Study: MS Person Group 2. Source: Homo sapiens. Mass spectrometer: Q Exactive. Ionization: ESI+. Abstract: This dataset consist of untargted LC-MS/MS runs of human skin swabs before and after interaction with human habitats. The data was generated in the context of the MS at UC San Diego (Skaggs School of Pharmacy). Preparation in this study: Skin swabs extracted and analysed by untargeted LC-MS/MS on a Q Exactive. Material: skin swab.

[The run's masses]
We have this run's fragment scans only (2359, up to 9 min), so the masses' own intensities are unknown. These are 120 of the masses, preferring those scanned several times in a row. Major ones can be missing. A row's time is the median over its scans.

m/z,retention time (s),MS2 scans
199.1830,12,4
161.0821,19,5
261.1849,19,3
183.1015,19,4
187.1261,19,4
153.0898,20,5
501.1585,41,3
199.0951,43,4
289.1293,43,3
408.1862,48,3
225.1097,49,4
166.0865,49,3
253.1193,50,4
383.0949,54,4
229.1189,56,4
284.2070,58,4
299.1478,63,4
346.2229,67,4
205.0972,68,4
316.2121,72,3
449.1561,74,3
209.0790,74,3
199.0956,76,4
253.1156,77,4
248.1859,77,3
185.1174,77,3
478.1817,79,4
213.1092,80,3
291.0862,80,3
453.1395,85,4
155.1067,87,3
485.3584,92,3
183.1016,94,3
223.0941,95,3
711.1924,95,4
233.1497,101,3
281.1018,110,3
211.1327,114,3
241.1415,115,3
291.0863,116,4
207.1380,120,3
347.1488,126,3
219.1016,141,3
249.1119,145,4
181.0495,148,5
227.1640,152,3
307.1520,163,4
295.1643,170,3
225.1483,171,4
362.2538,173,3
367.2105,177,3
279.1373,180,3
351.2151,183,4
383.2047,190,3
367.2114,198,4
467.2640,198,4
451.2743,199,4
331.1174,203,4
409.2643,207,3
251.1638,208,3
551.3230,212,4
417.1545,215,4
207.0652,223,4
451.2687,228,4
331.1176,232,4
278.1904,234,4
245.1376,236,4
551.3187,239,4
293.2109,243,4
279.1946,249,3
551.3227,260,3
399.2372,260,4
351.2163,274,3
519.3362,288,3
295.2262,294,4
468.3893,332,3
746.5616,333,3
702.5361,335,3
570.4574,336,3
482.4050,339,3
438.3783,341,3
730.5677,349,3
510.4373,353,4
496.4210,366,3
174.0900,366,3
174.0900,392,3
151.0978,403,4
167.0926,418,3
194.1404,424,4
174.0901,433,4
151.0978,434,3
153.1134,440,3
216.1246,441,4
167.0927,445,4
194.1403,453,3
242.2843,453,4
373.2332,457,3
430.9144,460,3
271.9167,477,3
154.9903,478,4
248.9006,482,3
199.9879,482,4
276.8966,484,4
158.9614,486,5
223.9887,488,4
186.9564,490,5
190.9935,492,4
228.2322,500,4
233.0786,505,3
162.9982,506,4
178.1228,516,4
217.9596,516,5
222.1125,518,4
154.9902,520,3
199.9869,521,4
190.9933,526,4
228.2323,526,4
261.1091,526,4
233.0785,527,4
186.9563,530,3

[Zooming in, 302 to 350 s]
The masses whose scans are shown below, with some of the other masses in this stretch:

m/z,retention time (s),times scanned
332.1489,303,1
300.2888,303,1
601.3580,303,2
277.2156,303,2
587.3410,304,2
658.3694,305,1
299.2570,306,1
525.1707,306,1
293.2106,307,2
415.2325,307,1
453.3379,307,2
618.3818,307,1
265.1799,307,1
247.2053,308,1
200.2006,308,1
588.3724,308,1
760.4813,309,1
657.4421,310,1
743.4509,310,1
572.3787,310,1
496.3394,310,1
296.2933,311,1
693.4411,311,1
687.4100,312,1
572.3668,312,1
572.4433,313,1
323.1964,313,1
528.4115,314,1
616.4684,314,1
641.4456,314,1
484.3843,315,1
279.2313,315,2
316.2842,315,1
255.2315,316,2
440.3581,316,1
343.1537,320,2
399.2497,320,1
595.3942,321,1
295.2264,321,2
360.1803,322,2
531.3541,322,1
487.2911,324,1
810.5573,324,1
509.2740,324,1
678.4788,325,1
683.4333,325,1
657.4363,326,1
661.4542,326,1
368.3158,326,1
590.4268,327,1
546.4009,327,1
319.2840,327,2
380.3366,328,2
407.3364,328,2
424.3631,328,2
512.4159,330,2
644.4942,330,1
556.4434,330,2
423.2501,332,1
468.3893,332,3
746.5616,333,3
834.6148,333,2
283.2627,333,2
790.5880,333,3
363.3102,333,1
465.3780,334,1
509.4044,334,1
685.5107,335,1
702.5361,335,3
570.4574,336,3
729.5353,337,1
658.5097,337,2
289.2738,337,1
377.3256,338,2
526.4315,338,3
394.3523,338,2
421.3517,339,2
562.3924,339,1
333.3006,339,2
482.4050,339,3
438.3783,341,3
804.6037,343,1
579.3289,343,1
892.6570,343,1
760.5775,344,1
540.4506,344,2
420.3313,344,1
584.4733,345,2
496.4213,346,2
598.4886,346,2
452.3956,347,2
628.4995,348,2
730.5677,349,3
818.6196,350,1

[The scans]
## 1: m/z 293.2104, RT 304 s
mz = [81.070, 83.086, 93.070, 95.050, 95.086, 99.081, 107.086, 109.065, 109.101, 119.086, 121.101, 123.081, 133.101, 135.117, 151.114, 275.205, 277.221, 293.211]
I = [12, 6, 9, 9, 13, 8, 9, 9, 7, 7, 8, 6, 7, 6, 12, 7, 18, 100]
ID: The ion is C18H29O3+.
Peak formulas, by exact mass:
  81.070: C6H9+
  83.086: C6H11+
  93.070: C7H9+
  95.050: C6H7O+
  95.086: C7H11+
  99.081: C6H11O+
  107.086: C8H11+
  109.065: C7H9O+
  109.101: C8H13+
  119.086: C9H11+
  121.101: C9H13+
  133.101: C10H13+
  135.117: C10H15+
  293.211: C18H29O3+ precursor

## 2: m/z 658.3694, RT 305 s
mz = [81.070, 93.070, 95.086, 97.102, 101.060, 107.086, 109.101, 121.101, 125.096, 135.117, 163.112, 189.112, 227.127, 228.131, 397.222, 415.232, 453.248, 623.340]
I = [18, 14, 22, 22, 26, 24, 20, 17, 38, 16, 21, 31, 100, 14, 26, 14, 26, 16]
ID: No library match. Candidate ion formulas, none certain: C35H52N3O9+, score 0.14. Small ions: 163.112 C11H15O+, 135.117 C10H15+, 121.101 C9H13+, 109.101 C8H13+, 107.086 C8H11+, 101.060 C5H9O2+, 97.102 C7H13+, 95.086 C7H11+, 93.070 C7H9+, 81.070 C6H9+.

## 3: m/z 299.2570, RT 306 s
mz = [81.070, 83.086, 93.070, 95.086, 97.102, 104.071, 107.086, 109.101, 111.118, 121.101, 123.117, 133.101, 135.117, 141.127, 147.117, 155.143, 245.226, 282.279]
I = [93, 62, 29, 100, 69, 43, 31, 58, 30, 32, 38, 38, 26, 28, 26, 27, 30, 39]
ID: Ion C18H35O3+, likely [M+H]+ of C18H34O3; structure open.
Peak formulas, by exact mass:
  81.070: C6H9+
  83.086: C6H11+
  93.070: C7H9+
  95.086: C7H11+
  97.102: C7H13+
  107.086: C8H11+
  109.101: C8H13+
  121.101: C9H13+
  123.117: C9H15+
  133.101: C10H13+
  135.117: C10H15+
  141.127: C9H17O+
  147.117: C11H15+
  155.143: C10H19O+
  245.226: C18H29+ (loss of 3 H2O)
Candidates for C18H34O3 [M+H]+, with the chance of each:
  FA 18:1+1O, CCCCCCCCC1OC1CCCCCCCC(=O)O: 0.31
  10-Oxooctadecanoic acid, CCCCCCCCC(=O)CCCCCCCCC(=O)O: 0.05
  12-Oxooctadecanoic acid, CCCCCCC(=O)CCCCCCCCCCC(=O)O: 0.04
  something else: 0.60

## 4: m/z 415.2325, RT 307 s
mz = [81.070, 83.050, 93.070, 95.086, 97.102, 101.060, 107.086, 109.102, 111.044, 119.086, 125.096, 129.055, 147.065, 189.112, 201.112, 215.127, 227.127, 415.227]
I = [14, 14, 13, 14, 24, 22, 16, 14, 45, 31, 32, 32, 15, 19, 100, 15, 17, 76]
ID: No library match. Candidate ion formulas, none certain: C21H35O8+, score 0.88. If right, neutral C21H34O8, [M+H]+. If C21H35O8+: assigned ions: 227.127 C12H19O4+, 215.127 C11H19O4+, 201.112 C10H17O4+, 189.112 C9H17O4+, 147.065 C6H11O4+, 129.055 C6H9O3+, 119.086 C9H11+, 111.044 C6H7O2+, 109.102 C8H13+, 107.086 C8H11+, 101.060 C5H9O2+, 97.102 C7H13+, 95.086 C7H11+, 93.070 C7H9+, 83.050 C5H7O+, 81.070 C6H9+.

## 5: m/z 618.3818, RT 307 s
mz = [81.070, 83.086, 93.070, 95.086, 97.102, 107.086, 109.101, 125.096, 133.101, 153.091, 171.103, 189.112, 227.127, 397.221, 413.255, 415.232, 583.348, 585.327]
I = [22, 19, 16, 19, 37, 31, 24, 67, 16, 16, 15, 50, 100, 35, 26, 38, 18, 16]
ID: Tentative composition C31H56NO11+.
Peak formulas, by exact mass:
  81.070: C6H9+
  83.086: C6H11+
  93.070: C7H9+
  95.086: C7H11+
  97.102: C7H13+
  107.086: C8H11+
  109.101: C8H13+
  133.101: C10H13+
  153.091: C9H13O2+
  189.112: C9H17O4+
  227.127: C12H19O4+
  397.221: C21H33O7+
  413.255: C22H37O7+
  415.232: C21H35O8+
  583.348: C31H51O10+ (loss of H2O + NH3)

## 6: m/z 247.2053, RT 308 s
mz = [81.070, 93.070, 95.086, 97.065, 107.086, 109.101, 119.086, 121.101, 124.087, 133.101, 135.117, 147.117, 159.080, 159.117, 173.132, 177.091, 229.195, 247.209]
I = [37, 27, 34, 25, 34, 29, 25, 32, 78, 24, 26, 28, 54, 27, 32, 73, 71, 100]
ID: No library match. No formula scored well. Losses from the precursor: H2O to 229.195. Small ions: 173.132 C13H17+, 159.117 C12H15+, 147.117 C11H15+, 135.117 C10H15+, 133.101 C10H13+, 121.101 C9H13+, 119.086 C9H11+, 109.101 C8H13+, 107.086 C8H11+, 97.065 C6H9O+, 95.086 C7H11+, 93.070 C7H9+, 81.070 C6H9+.

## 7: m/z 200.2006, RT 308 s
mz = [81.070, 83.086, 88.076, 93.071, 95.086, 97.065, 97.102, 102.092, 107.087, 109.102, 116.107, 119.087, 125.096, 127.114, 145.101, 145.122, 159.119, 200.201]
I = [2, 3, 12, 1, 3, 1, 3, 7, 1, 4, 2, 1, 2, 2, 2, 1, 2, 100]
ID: Likely Dodecanamide, CCCCCCCCCCCC(N)=O or a close isomer (C12H25NO, [M+H]+).
Peak formulas, by exact mass:
  81.070: C6H9+
  83.086: C6H11+
  88.076: C4H10NO+
  95.086: C7H11+
  97.065: C6H9O+
  97.102: C7H13+
  102.092: C5H12NO+ (loss of C7H14)
  109.102: C8H13+
  116.107: C6H14NO+ (loss of C6H12)
  200.201: C12H26NO+ precursor

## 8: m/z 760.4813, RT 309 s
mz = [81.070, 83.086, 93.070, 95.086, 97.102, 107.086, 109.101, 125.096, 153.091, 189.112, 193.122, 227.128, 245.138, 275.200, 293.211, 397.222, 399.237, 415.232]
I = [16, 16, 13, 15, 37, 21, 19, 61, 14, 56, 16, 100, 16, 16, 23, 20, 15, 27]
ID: Ion C39H70NO13+, likely [M+NH4]+ of C39H66O13; structure open.
Peak formulas, by exact mass:
  81.070: C6H9+
  83.086: C6H11+
  93.070: C7H9+
  95.086: C7H11+
  97.102: C7H13+
  107.086: C8H11+
  109.101: C8H13+
  153.091: C9H13O2+
  189.112: C9H17O4+
  193.122: C12H17O2+
  227.128: C12H19O4+
  245.138: C12H21O5+
  275.200: C18H27O2+
  293.211: C18H29O3+
  397.222: C21H33O7+
  399.237: C21H35O7+
  415.232: C21H35O8+

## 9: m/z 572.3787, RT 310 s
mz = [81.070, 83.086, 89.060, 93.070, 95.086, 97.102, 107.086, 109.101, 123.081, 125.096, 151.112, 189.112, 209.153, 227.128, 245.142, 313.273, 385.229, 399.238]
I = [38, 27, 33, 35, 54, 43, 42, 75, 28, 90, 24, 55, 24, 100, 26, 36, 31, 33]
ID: Tentative composition C30H54NO9+. This spectrum alone may not be enough to confirm it.
Peak formulas, by exact mass:
  81.070: C6H9+
  83.086: C6H11+
  89.060: C4H9O2+
  93.070: C7H9+
  95.086: C7H11+
  97.102: C7H13+
  107.086: C8H11+
  109.101: C8H13+
  151.112: C10H15O+
  189.112: C9H17O4+
  209.153: C13H21O2+
  227.128: C12H19O4+
  245.142: C15H19NO2+•
  313.273: C19H37O3+
  399.238: C21H35O7+

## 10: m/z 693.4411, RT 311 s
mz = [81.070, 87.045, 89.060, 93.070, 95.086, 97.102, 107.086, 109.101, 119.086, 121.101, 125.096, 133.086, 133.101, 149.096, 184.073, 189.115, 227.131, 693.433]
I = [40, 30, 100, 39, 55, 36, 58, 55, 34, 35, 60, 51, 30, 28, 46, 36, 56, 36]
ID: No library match. No formula scored well. Small ions: 149.096 C10H13O+, 133.101 C10H13+, 133.086 C6H13O3+, 121.101 C9H13+, 119.086 C9H11+, 109.101 C8H13+, 107.086 C8H11+, 97.102 C7H13+, 95.086 C7H11+, 93.070 C7H9+, 89.060 C4H9O2+, 87.045 C4H7O2+, 81.070 C6H9+.

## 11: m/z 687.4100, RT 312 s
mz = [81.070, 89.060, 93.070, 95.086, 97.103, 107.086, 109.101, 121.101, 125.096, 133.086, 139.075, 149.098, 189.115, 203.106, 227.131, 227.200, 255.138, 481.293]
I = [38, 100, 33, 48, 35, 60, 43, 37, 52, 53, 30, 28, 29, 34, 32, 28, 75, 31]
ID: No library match. Candidate ion formulas, none certain: C39H59O10+, score 0.68. If right, neutral C39H58O10, [M+H]+. If C39H59O10+: fragments: 481.293 C30H41O5+, 255.138 C17H19O2+, 227.200 C14H27O2+, 203.106 C13H15O2+, 139.075 C8H11O2+, 121.101 C9H13+, 109.101 C8H13+, 107.086 C8H11+, 95.086 C7H11+, 93.070 C7H9+, 81.070 C6H9+.

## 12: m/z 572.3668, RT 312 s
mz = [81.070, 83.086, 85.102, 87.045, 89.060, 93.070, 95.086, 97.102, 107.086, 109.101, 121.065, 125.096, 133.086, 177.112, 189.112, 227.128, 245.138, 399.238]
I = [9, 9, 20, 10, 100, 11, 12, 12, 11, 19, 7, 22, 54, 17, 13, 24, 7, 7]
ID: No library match. Candidate ion formulas, none certain: C28H56NNaO7P+, score 0.08. Small ions: 133.086 C6H13O3+, 121.065 C8H9O+, 109.101 C8H13+, 107.086 C8H11+, 97.102 C7H13+, 95.086 C7H11+, 93.070 C7H9+, 89.060 C4H9O2+, 87.045 C4H7O2+, 85.102 C6H13+, 83.086 C6H11+, 81.070 C6H9+.

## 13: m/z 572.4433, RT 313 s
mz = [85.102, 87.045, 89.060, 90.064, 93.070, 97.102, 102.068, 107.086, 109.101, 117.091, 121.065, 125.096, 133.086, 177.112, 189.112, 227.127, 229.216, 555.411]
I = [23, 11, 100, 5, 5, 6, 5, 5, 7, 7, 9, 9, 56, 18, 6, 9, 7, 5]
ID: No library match. No formula scored well. Small ions: 133.086 C6H13O3+, 121.065 C8H9O+, 117.091 C6H13O2+, 109.101 C8H13+, 107.086 C8H11+, 97.102 C7H13+, 93.070 C7H9+, 89.060 C4H9O2+, 87.045 C4H7O2+, 85.102 C6H13+.

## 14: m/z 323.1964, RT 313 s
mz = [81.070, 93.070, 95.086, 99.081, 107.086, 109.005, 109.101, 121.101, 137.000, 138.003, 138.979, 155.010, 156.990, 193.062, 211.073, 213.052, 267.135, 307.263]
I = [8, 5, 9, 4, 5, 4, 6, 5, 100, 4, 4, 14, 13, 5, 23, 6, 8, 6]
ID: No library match. No formula scored well. Small ions: 109.101 C8H13+, 95.086 C7H11+, 81.070 C6H9+.

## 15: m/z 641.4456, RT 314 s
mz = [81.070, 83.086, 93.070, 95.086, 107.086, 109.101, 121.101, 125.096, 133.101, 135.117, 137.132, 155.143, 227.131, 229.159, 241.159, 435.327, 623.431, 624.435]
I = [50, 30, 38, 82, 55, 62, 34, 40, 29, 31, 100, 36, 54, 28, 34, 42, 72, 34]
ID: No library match. No formula scored well. Small ions: 155.143 C10H19O+, 137.132 C10H17+, 135.117 C10H15+, 133.101 C10H13+, 121.101 C9H13+, 109.101 C8H13+, 107.086 C8H11+, 95.086 C7H11+, 93.070 C7H9+, 83.086 C6H11+, 81.070 C6H9+.

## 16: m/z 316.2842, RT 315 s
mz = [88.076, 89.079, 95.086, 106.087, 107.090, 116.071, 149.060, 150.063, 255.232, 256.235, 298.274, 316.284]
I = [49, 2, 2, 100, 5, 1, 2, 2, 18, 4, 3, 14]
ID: Likely N,N-bis(2-hydroxyethyl)tetradecanamide, CCCCCCCCCCCCCC(=O)N(CCO)CCO or a close isomer (C18H37NO3, [M+H]+).
Peak formulas, by exact mass:
  88.076: C4H10NO+
  106.087: C4H12NO2+
  255.232: C16H31O2+ (loss of C2H7NO)
  316.284: C18H38NO3+ precursor

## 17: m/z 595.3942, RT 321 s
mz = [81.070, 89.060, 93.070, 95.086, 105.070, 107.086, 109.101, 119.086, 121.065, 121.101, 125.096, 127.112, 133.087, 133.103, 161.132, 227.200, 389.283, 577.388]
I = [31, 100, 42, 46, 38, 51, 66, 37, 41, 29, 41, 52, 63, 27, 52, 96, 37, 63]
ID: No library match. No formula scored well. Small ions: 161.132 C12H17+, 127.112 C8H15O+, 121.101 C9H13+, 121.065 C8H9O+, 119.086 C9H11+, 109.101 C8H13+, 107.086 C8H11+, 105.070 C8H9+, 95.086 C7H11+, 93.070 C7H9+, 89.060 C4H9O2+, 81.070 C6H9+.

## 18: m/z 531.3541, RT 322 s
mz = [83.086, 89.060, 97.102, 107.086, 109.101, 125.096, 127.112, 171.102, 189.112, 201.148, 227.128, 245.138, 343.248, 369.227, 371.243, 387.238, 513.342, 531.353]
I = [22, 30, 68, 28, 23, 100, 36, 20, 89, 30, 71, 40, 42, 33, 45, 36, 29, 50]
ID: Tentative composition C28H51O9+.
Peak formulas, by exact mass:
  83.086: C6H11+
  89.060: C4H9O2+
  97.102: C7H13+
  107.086: C8H11+
  109.101: C8H13+
  127.112: C8H15O+
  171.102: C9H15O3+
  189.112: C9H17O4+
  201.148: C11H21O3+
  227.128: C12H19O4+
  245.138: C12H21O5+
  343.248: C19H35O5+
  369.227: C20H33O6+
  371.243: C20H35O6+
  387.238: C20H35O7+
  513.342: C28H49O8+ (loss of H2O)
  531.353: C28H51O9+ precursor

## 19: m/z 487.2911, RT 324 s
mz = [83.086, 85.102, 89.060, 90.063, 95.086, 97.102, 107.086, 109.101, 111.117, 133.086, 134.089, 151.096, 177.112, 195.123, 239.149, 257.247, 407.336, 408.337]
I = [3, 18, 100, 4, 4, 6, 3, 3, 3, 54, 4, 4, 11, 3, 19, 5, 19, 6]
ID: [M+H]+ of C22H46O9S; a weak lead is C12-alkyl-5-ethoxy-sulfate, CCCCCCCCCCCCOCCOCCOCCOCCOCCOS(=O)(=O)O or something close to it.
Peak formulas, by exact mass:
  85.102: C6H13+
  89.060: C4H9O2+
  97.102: C7H13+
  133.086: C6H13O3+
  151.096: C6H15O4+
  177.112: C8H17O4+
  239.149: C10H23O6+
  257.247: C16H33O2+
  407.336: C22H47O6+ (loss of SO3)

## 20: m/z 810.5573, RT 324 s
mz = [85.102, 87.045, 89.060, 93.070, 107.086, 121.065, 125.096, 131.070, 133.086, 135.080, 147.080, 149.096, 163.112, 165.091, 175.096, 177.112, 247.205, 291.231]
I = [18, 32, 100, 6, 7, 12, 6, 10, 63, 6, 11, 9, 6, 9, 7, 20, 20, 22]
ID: [M+NH4]+ of C41H76O14; a weak lead is CCCCCCCCCc1ccc(OCCOCCOCCOCCOCCOCCOCCOCCOCCOCCOCCOCCOCCO)cc1 or something close to it.
Peak formulas, by exact mass:
  85.102: C6H13+
  87.045: C4H7O2+
  89.060: C4H9O2+
  93.070: C7H9+
  107.086: C8H11+
  121.065: C8H9O+
  131.070: C6H11O3+
  133.086: C6H13O3+
  147.080: C10H11O+
  149.096: C10H13O+
  163.112: C11H15O+
  165.091: C10H13O2+
  175.096: C8H15O4+
  177.112: C8H17O4+
  247.205: C17H27O+
  291.231: C19H31O2+
Candidates for C41H76O14 [M+NH4]+, with the chance of each:
  CCCCCCCCCc1ccc(OCCOCCOCCOCCOCCOCCOCCOCCOCCOCCOCCOCCOCCO)cc1: 0.23
  CCCCCCC(C)(C)c1ccc(OCCOCCOCCOCCOCCOCCOCCOCCOCCOCCOCCOCCOCCO)cc1: 0.05
  CCC(C)CCC(CC)c1ccc(OCCOCCOCCOCCOCCOCCOCCOCCOCCOCCOCCOCCOCCO)cc1: 0.05
  CCCCCC(C)(CC)c1ccc(OCCOCCOCCOCCOCCOCCOCCOCCOCCOCCOCCOCCOCCO)cc1: 0.03
  something else: 0.64

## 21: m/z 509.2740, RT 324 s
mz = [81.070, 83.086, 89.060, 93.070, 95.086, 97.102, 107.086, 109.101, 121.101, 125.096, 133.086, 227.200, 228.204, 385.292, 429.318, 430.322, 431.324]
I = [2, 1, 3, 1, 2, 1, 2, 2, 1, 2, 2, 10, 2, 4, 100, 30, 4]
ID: Comes out with scan 19, and the two masses fit one molecule, C22H46O9S, as [M+H]+ there and [M+Na]+ here. [M+Na]+ of C22H46O9S; a weak lead is C12-alkyl-5-ethoxy-sulfate, CCCCCCCCCCCCOCCOCCOCCOCCOCCOS(=O)(=O)O or something close to it.
Peak formulas, by exact mass:
  227.200: C14H27O2+
  429.318: C22H46NaO6+ (loss of SO3)

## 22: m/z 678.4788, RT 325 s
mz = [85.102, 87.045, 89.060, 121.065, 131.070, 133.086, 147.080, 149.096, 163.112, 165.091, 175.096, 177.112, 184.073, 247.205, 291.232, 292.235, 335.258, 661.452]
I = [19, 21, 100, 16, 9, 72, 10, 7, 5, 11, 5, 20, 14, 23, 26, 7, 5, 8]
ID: [M+NH4]+ of C35H64O11; a weak lead is CCCCCCCCCc1ccc(OCCOCCOCCOCCOCCOCCOCCOCCOCCOCCO)cc1 or something close to it.
Peak formulas, by exact mass:
  85.102: C6H13+
  87.045: C4H7O2+
  89.060: C4H9O2+
  121.065: C8H9O+
  131.070: C6H11O3+
  133.086: C6H13O3+
  147.080: C10H11O+
  149.096: C10H13O+
  163.112: C11H15O+
  165.091: C10H13O2+
  175.096: C8H15O4+
  177.112: C8H17O4+
  247.205: C17H27O+
  291.232: C19H31O2+
  335.258: C21H35O3+
  661.452: C35H65O11+ (loss of NH3)
Candidates for C35H64O11 [M+NH4]+, with the chance of each:
  CCCCCCCCCc1ccc(OCCOCCOCCOCCOCCOCCOCCOCCOCCOCCO)cc1: 0.18
  CCCCCCC(C)(C)c1ccc(OCCOCCOCCOCCOCCOCCOCCOCCOCCOCCO)cc1: 0.14
  CC(C)CC(C)CC(C)c1ccc(OCCOCCOCCOCCOCCOCCOCCOCCOCCOCCO)cc1: 0.06
  something else: 0.62

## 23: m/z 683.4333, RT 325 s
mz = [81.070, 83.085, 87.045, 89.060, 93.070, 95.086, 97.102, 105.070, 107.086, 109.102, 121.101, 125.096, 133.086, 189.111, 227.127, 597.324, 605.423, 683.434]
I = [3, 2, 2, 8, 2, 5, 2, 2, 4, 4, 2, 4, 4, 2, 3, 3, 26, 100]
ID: Appears at about the same time as scan 22, and together they fit one molecule, C35H64O11, as [M+NH4]+ there and [M+Na]+ here. So this ion is probably C35H64NaO11+.
Peak formulas, by exact mass:
  81.070: C6H9+
  83.085: C6H11+
  87.045: C4H7O2+
  89.060: C4H9O2+
  93.070: C7H9+
  95.086: C7H11+
  97.102: C7H13+
  105.070: C8H9+
  107.086: C8H11+
  109.102: C8H13+
  121.101: C9H13+
  133.086: C6H13O3+
  597.324: C29H50NaO11+ (loss of C6H14)
  683.434: C35H64NaO11+ precursor

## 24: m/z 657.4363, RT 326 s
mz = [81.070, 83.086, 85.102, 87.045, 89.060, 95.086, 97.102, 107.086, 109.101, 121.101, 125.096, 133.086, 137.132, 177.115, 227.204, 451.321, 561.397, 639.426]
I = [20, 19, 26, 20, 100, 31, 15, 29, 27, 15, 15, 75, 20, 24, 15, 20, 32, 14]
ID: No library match. Candidate ion formulas, none certain: C31H67N2O8P2+, score 0.41. Losses from the precursor: H2O to 639.426. Small ions: 137.132 C10H17+, 133.086 C6H13O3+, 121.101 C9H13+, 109.101 C8H13+, 107.086 C8H11+, 97.102 C7H13+, 95.086 C7H11+, 89.060 C4H9O2+, 87.045 C4H7O2+, 85.102 C6H13+, 83.086 C6H11+, 81.070 C6H9+.

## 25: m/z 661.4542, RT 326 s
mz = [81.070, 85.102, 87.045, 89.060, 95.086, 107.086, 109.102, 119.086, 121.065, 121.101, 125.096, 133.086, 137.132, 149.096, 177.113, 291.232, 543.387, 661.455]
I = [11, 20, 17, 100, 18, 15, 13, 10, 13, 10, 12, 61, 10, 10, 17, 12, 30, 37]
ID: Elutes with scan 22, and together they fit one molecule, C35H64O11, as [M+NH4]+ there and [M+H]+ here. [M+H]+ of C35H64O11; a weak lead is CCCCCCCCCc1ccc(OCCOCCOCCOCCOCCOCCOCCOCCOCCOCCO)cc1 or something close to it.
Peak formulas, by exact mass:
  81.070: C6H9+
  85.102: C6H13+
  87.045: C4H7O2+
  89.060: C4H9O2+
  95.086: C7H11+
  107.086: C8H11+
  109.102: C8H13+
  119.086: C9H11+
  121.065: C8H9O+
  121.101: C9H13+
  133.086: C6H13O3+
  137.132: C10H17+
  149.096: C10H13O+
  177.113: C8H17O4+
  291.232: C19H31O2+
  661.455: C35H65O11+ precursor
Candidates for C35H64O11 [M+H]+, with the chance of each:
  CCCCCCCCCc1ccc(OCCOCCOCCOCCOCCOCCOCCOCCOCCOCCO)cc1: 0.27
  CC(C)C(C)CC(C)(C)c1ccc(OCCOCCOCCOCCOCCOCCOCCOCCOCCOCCO)cc1: 0.07
  CCCCCCC(C)(C)c1ccc(OCCOCCOCCOCCOCCOCCOCCOCCOCCOCCO)cc1: 0.03
  CCC(C)CCC(CC)c1ccc(OCCOCCOCCOCCOCCOCCOCCOCCOCCOCCO)cc1: 0.03
  CC(C)CCCCCCc1ccc(OCCOCCOCCOCCOCCOCCOCCOCCOCCOCCO)cc1: 0.03
  something else: 0.57

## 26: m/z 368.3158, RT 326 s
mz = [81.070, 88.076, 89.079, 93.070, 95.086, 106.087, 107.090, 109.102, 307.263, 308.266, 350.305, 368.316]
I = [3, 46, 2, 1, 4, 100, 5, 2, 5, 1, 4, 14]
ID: Likely the lipid FA 18:2 amide of diethanolamine (C22H41NO3, [M+H]+).
Peak formulas, by exact mass:
  88.076: C4H10NO+
  106.087: C4H12NO2+
  307.263: C20H35O2+ (loss of C2H7NO)
  368.316: C22H42NO3+ precursor

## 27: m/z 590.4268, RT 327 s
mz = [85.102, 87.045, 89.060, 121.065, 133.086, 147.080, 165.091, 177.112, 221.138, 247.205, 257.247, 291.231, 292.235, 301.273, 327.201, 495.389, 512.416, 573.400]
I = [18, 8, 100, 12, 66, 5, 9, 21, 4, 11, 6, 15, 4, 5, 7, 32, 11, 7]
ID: [M+NH4]+ of C31H56O9; a weak lead is CCCCCCCCCc1ccc(OCCOCCOCCOCCOCCOCCOCCOCCO)cc1 or something close to it.
Peak formulas, by exact mass:
  85.102: C6H13+
  87.045: C4H7O2+
  121.065: C8H9O+
  147.080: C10H11O+
  165.091: C10H13O2+
  247.205: C17H27O+
  257.247: C16H33O2+
  291.231: C19H31O2+
  301.273: C18H37O3+
  327.201: C14H31O8+
  495.389: C26H55O8+ (loss of C5H5NO)
  573.400: C31H57O9+ (loss of NH3)
Candidates for C31H56O9 [M+NH4]+, with the chance of each:
  CCCCCCCCCc1ccc(OCCOCCOCCOCCOCCOCCOCCOCCO)cc1: 0.34
  CCCCCCCCCc1ccccc1OCCOCCOCCOCCOCCOCCOCCOCCO: 0.07
  CCCCCCC(C)(C)c1ccc(OCCOCCOCCOCCOCCOCCOCCOCCO)cc1: 0.04
  something else: 0.55

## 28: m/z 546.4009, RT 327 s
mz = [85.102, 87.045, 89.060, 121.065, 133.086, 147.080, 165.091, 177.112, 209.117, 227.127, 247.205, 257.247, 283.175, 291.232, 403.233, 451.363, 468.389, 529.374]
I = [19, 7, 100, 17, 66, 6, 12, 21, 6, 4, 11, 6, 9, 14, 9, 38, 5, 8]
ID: [M+NH4]+ of C29H52O8; a weak lead is CCCCCCCCCc1ccc(OCCOCCOCCOCCOCCOCCOCCO)cc1 or something close to it.
Peak formulas, by exact mass:
  85.102: C6H13+
  87.045: C4H7O2+
  121.065: C8H9O+
  147.080: C10H11O+
  165.091: C10H13O2+
  209.117: C12H17O3+
  247.205: C17H27O+
  257.247: C16H33O2+
  283.175: C12H27O7+
  291.232: C19H31O2+
  403.233: C20H35O8+
  451.363: C24H51O7+ (loss of C5H5NO)
  529.374: C29H53O8+ (loss of NH3)
Candidates for C29H52O8 [M+NH4]+, with the chance of each:
  CCCCCCCCCc1ccc(OCCOCCOCCOCCOCCOCCOCCO)cc1: 0.22
  CCCCCCC(C)(C)c1ccc(OCCOCCOCCOCCOCCOCCOCCO)cc1: 0.18
  something else: 0.60

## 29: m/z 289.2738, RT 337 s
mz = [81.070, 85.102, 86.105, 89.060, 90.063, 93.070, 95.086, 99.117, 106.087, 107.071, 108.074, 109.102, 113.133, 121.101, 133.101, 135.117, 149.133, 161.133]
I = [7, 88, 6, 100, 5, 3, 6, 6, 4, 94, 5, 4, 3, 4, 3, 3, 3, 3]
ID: Ion C17H37O3+, likely [M+H]+ of C17H36O3; structure open.
Peak formulas, by exact mass:
  81.070: C6H9+
  85.102: C6H13+
  95.086: C7H11+
  99.117: C7H15+
  107.071: C4H11O3+
  109.102: C8H13+
  121.101: C9H13+
Candidates for C17H36O3 [M+H]+, with the chance of each:
  2-(2-tridecoxyethoxy)ethanol, CCCCCCCCCCCCCOCCOCCO: 0.10
  something else: 0.90

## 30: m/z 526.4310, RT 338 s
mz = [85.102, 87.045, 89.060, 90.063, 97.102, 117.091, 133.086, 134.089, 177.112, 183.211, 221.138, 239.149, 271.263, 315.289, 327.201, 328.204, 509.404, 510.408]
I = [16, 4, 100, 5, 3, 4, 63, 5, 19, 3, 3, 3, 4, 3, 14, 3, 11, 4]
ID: Ion C27H60NO8+, likely [M+NH4]+ of C27H56O8; structure open.
Peak formulas, by exact mass:
  85.102: C6H13+
  271.263: C17H35O2+
  327.201: C14H31O8+
  509.404: C27H57O8+ (loss of NH3)
Candidates for C27H56O8 [M+NH4]+, with the chance of each:
  CCCCCCCCCCCCCOCCOCCOCCOCCOCCOCCOCCO: 0.19
  CCCCCCCCCCCC(C)OCCOCCOCCOCCOCCOCCOCCO (in silico): 0.10
  something else: 0.71

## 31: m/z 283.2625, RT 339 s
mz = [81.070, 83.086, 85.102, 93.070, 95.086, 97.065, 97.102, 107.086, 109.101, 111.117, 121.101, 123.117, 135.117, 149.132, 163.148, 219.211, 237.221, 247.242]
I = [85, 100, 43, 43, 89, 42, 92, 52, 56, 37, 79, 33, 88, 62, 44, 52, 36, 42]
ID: The ion is C18H35O2+.
Peak formulas, by exact mass:
  81.070: C6H9+
  83.086: C6H11+
  85.102: C6H13+
  93.070: C7H9+
  95.086: C7H11+
  97.065: C6H9O+
  97.102: C7H13+
  107.086: C8H11+
  109.101: C8H13+
  111.117: C8H15+
  121.101: C9H13+
  123.117: C9H15+
  135.117: C10H15+
  149.132: C11H17+
  219.211: C16H27+
  237.221: C16H29O+ (loss of C2H6O)
  247.242: C18H31+ (loss of 2 H2O)

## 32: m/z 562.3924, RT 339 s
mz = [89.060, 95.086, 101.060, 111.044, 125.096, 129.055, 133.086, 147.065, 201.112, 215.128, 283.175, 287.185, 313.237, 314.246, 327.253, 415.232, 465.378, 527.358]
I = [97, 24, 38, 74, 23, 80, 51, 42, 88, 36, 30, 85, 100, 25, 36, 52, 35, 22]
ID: Ion C29H56NO9+, likely [M+NH4]+ of C29H52O9; structure open.
Peak formulas, by exact mass:
  89.060: C4H9O2+
  95.086: C7H11+
  101.060: C5H9O2+
  111.044: C6H7O2+
  129.055: C6H9O3+
  133.086: C6H13O3+
  147.065: C6H11O4+
  201.112: C10H17O4+
  215.128: C11H19O4+
  283.175: C12H27O7+
  287.185: C15H27O5+
  313.237: C18H33O4+
  327.253: C19H35O4+
  465.378: C25H53O7+ (loss of C4H3NO2)
  527.358: C29H51O8+ (loss of H2O + NH3)

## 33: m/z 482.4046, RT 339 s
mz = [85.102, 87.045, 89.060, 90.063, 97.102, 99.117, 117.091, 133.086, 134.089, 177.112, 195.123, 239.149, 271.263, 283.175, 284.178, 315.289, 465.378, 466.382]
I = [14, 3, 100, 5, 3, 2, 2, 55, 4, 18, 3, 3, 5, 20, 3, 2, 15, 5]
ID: Ion C25H56NO7+, likely [M+NH4]+ of C25H52O7; structure open. Likely class: Organooxygen compounds.
Peak formulas, by exact mass:
  85.102: C6H13+
  283.175: C12H27O7+
  465.378: C25H53O7+ (loss of NH3)

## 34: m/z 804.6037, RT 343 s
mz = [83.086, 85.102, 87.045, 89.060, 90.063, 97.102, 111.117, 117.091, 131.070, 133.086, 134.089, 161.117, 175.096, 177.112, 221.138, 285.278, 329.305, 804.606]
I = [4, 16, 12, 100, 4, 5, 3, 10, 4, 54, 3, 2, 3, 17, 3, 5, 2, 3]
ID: Ion C40H86NO14+, likely [M+NH4]+ of C40H82O14; structure open.
Peak formulas, by exact mass:
  85.102: C6H13+
  87.045: C4H7O2+
  89.060: C4H9O2+
  97.102: C7H13+
  117.091: C6H13O2+
  131.070: C6H11O3+
  133.086: C6H13O3+
  177.112: C8H17O4+
  285.278: C18H37O2+
  804.606: C40H86NO14+ precursor
Candidates for C40H82O14 [M+NH4]+, with the chance of each:
  CCCCCCCCCCCCCCOCCOCCOCCOCCOCCOCCOCCOCCOCCOCCOCCOCCOCCO: 0.49
  something else: 0.51

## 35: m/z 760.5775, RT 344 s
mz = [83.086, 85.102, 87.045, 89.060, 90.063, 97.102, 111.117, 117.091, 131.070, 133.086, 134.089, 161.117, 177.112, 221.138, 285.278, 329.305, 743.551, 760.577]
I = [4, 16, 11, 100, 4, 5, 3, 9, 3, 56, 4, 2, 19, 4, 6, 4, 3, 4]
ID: Ion C38H82NO13+, likely [M+NH4]+ of C38H78O13; structure open.
Peak formulas, by exact mass:
  83.086: C6H11+
  85.102: C6H13+
  87.045: C4H7O2+
  89.060: C4H9O2+
  97.102: C7H13+
  117.091: C6H13O2+
  133.086: C6H13O3+
  177.112: C8H17O4+
  285.278: C18H37O2+
  760.577: C38H82NO13+ precursor

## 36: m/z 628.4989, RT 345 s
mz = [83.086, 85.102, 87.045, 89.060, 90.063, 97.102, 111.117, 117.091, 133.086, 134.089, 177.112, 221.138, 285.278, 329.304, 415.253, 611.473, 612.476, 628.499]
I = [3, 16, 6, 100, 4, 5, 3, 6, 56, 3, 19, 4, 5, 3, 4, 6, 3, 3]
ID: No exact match. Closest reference: Polidocanol, CCCCCCCCCCCCOCCOCCOCCOCCOCCOCCOCCOCCOCCO ([M+NH4]+ 600.4681), shifted by +28.0313 (+C2H4). (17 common, 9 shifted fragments) Likely C32H66O10, observed as [M+NH4]+. Most simply C2H4 more (chain two carbons longer, or two methyls), position undetermined. The scaffold is a hypothesis.
Peak formulas, by exact mass:
  83.086: C6H11+
  85.102: C6H13+
  87.045: C4H7O2+
  89.060: C4H9O2+
  97.102: C7H13+
  111.117: C8H15+
  117.091: C6H13O2+
  133.086: C6H13O3+
  177.112: C8H17O4+
  221.138: C10H21O5+
  285.278: C18H37O2+
  329.304: C20H41O3+
  415.253: C18H39O10+
  611.473: C32H67O10+ (loss of NH3)
  628.499: C32H70NO10+ precursor

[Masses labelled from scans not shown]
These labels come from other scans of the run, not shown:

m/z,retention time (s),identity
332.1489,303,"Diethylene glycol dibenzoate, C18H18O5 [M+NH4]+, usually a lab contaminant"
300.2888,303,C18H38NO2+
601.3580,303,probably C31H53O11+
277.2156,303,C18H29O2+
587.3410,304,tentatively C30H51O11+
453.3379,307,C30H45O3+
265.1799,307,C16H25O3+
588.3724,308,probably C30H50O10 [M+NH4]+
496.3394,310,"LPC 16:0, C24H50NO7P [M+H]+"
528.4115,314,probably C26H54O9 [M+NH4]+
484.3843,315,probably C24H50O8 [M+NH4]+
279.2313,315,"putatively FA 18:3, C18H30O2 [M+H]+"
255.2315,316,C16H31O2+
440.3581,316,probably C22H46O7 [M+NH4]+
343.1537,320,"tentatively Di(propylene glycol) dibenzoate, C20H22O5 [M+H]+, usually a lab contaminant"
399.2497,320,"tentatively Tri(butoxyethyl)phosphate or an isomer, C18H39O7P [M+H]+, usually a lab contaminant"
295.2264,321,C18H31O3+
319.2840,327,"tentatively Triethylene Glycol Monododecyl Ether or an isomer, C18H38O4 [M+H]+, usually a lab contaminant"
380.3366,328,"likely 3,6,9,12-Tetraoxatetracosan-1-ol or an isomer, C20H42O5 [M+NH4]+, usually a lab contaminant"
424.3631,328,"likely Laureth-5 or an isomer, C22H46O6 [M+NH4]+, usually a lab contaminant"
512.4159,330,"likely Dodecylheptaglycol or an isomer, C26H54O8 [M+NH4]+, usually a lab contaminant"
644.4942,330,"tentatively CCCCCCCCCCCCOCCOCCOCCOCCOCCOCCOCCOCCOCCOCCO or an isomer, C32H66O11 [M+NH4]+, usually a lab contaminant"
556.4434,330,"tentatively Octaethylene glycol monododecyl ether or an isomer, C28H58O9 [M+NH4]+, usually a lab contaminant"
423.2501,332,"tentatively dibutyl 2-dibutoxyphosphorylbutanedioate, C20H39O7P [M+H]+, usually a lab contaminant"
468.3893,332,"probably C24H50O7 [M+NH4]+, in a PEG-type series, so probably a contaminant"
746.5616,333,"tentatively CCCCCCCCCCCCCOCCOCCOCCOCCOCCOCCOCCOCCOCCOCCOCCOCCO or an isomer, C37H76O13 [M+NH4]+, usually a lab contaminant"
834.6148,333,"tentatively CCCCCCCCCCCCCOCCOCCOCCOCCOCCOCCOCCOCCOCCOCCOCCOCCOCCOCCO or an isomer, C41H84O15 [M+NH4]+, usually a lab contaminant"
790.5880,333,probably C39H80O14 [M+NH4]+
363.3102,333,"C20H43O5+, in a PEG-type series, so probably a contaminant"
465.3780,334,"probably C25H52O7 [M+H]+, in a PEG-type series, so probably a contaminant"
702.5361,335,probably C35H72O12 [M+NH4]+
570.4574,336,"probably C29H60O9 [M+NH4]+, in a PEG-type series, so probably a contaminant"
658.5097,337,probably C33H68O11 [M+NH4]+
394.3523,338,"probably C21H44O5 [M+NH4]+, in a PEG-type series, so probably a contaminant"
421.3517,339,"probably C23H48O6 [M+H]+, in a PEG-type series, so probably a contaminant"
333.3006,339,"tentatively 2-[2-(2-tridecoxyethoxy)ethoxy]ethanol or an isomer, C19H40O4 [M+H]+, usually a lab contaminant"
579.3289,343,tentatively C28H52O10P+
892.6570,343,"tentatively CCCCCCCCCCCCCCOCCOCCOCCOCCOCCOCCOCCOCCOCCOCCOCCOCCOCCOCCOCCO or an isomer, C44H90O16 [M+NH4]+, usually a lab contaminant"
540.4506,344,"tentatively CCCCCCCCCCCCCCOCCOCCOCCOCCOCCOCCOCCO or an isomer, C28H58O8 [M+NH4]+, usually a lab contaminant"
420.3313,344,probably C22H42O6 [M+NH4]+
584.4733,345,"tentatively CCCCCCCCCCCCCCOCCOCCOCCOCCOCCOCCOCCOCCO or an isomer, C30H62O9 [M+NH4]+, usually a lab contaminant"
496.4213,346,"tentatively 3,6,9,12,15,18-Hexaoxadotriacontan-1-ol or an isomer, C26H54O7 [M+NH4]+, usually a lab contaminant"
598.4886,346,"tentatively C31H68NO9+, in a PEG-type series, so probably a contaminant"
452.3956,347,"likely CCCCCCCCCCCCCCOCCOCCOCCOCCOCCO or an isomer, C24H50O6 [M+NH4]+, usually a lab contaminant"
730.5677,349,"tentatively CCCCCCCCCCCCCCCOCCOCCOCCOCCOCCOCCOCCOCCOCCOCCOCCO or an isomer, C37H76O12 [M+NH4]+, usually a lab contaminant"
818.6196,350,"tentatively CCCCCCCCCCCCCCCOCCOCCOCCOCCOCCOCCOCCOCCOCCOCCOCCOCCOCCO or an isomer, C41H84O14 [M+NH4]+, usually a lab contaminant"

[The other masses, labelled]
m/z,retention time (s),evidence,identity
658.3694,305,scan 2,not assigned
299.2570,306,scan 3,probably C18H34O3 [M+H]+
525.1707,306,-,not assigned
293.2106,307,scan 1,C18H29O3+
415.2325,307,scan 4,not assigned
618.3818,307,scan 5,tentatively C31H56NO11+
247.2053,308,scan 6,not assigned
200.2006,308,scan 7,"likely Dodecanamide or an isomer, C12H25NO [M+H]+, usually a lab contaminant"
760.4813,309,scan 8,probably C39H66O13 [M+NH4]+
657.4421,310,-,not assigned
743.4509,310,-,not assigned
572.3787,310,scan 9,tentatively C30H54NO9+
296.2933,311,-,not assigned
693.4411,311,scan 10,not assigned
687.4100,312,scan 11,not assigned
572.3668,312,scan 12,not assigned
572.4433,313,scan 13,not assigned
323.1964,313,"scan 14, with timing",probably [M+2Na-H]+ of the molecule that gives 279.2313 (putatively FA 18:3)
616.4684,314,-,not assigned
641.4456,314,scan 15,not assigned
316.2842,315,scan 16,"likely N,N-bis(2-hydroxyethyl)tetradecanamide or an isomer, C18H37NO3 [M+H]+, usually a lab contaminant"
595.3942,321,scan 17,not assigned
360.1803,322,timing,"probably [M+NH4]+ of the molecule that gives 343.1537 (tentatively Di(propylene glycol) dibenzoate), usually a lab contaminant"
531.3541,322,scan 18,tentatively C28H51O9+
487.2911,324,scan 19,"tentatively C12-alkyl-5-ethoxy-sulfate or an isomer, C22H46O9S [M+H]+, usually a lab contaminant"
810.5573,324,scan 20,"tentatively CCCCCCCCCc1ccc(OCCOCCOCCOCCOCCOCCOCCOCCOCCOCCOCCOCCOCCO)cc1 or an isomer, C41H76O14 [M+NH4]+, usually a lab contaminant"
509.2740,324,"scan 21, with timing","probably [M+Na]+ of the molecule that gives 487.2911 (tentatively C12-alkyl-5-ethoxy-sulfate or an isomer), usually a lab contaminant"
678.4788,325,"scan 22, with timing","probably [M+NH4]+ of the molecule that gives 661.4542 (C35H64O11), usually a lab contaminant"
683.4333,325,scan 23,probably C35H64NaO11+
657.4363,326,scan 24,not assigned
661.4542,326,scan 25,"tentatively CCCCCCCCCc1ccc(OCCOCCOCCOCCOCCOCCOCCOCCOCCOCCO)cc1 or an isomer, C35H64O11 [M+H]+, usually a lab contaminant"
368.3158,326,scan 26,"likely FA 18:2 amide of diethanolamine, C22H41NO3 [M+H]+, usually a lab contaminant"
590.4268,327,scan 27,"tentatively CCCCCCCCCc1ccc(OCCOCCOCCOCCOCCOCCOCCOCCO)cc1 or an isomer, C31H56O9 [M+NH4]+, usually a lab contaminant"
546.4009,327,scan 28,"tentatively CCCCCCCCCc1ccc(OCCOCCOCCOCCOCCOCCOCCO)cc1 or an isomer, C29H52O8 [M+NH4]+, usually a lab contaminant"
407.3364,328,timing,"probably [M+H]+ of the molecule that gives 424.3631 (likely Laureth-5 or an isomer), usually a lab contaminant"
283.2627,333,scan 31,C18H35O2+
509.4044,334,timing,"probably [M+H]+ of the molecule that gives 526.4315 (C27H56O8), in a PEG-type series, so probably a contaminant"
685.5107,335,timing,probably [M+H]+ of the molecule that gives 702.5361 (C35H72O12)
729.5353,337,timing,"probably [M+H]+ of the molecule that gives 746.5616 (C37H76O13), usually a lab contaminant"
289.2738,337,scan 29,"probably C17H36O3 [M+H]+, in a PEG-type series, so probably a contaminant"
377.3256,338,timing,"probably [M+H]+ of the molecule that gives 394.3523 (C21H44O5), in a PEG-type series, so probably a contaminant"
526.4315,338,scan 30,"probably C27H56O8 [M+NH4]+, in a PEG-type series, so probably a contaminant"
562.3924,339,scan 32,probably C29H52O9 [M+NH4]+
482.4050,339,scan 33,"probably C25H52O7 [M+NH4]+, in a PEG-type series, so probably a contaminant"
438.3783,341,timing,"probably [M+NH4]+ of the molecule that gives 421.3517 (C23H48O6), in a PEG-type series, so probably a contaminant"
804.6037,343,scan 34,"probably C40H82O14 [M+NH4]+, in a PEG-type series, so probably a contaminant"
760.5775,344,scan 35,"probably C38H78O13 [M+NH4]+, in a PEG-type series, so probably a contaminant"
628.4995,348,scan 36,"probably C32H66O10 [M+NH4]+, in a PEG-type series, so probably a contaminant"

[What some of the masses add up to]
- At 315 s, 2 masses probably come from one molecule, putatively FA 18:3 (C18H30O2): 279.2313 [M+H]+ and 323.1964 [M+2Na-H]+.
- At 320 s, 2 masses probably come from one molecule, tentatively Di(propylene glycol) dibenzoate (C20H22O5), usually a lab contaminant: 343.1537 [M+H]+ and 360.1803 [M+NH4]+.
- At 324 s, 2 masses probably come from one molecule, tentatively C12-alkyl-5-ethoxy-sulfate or an isomer (C22H46O9S), usually a lab contaminant: 487.2911 [M+H]+ and 509.2740 [M+Na]+.
- At 326 s, 2 masses probably come from one molecule, tentatively CCCCCCCCCc1ccc(OCCOCCOCCOCCOCCOCCOCCOCCOCCOCCO)cc1 or an isomer (C35H64O11), usually a lab contaminant: 661.4542 [M+H]+ and 678.4788 [M+NH4]+.
- At 328 s, 2 masses probably come from one molecule, likely Laureth-5 or an isomer (C22H46O6), usually a lab contaminant: 424.3631 [M+NH4]+ and 407.3364 [M+H]+.
- At 333 s, 2 masses probably come from one molecule, tentatively CCCCCCCCCCCCCOCCOCCOCCOCCOCCOCCOCCOCCOCCOCCOCCOCCO or an isomer (C37H76O13), usually a lab contaminant: 746.5616 [M+NH4]+ and 729.5353 [M+H]+.
- At 335 s, 2 masses probably come from one molecule, C35H72O12: 702.5361 [M+NH4]+ and 685.5107 [M+H]+.
- At 338 s, 2 masses probably come from one molecule, C27H56O8, in a PEG-type series, so probably a contaminant: 526.4315 [M+NH4]+ and 509.4044 [M+H]+.
- At 338 s, 2 masses probably come from one molecule, C21H44O5, in a PEG-type series, so probably a contaminant: 394.3523 [M+NH4]+ and 377.3256 [M+H]+.
- At 339 s, 2 masses probably come from one molecule, C23H48O6, in a PEG-type series, so probably a contaminant: 421.3517 [M+H]+ and 438.3783 [M+NH4]+.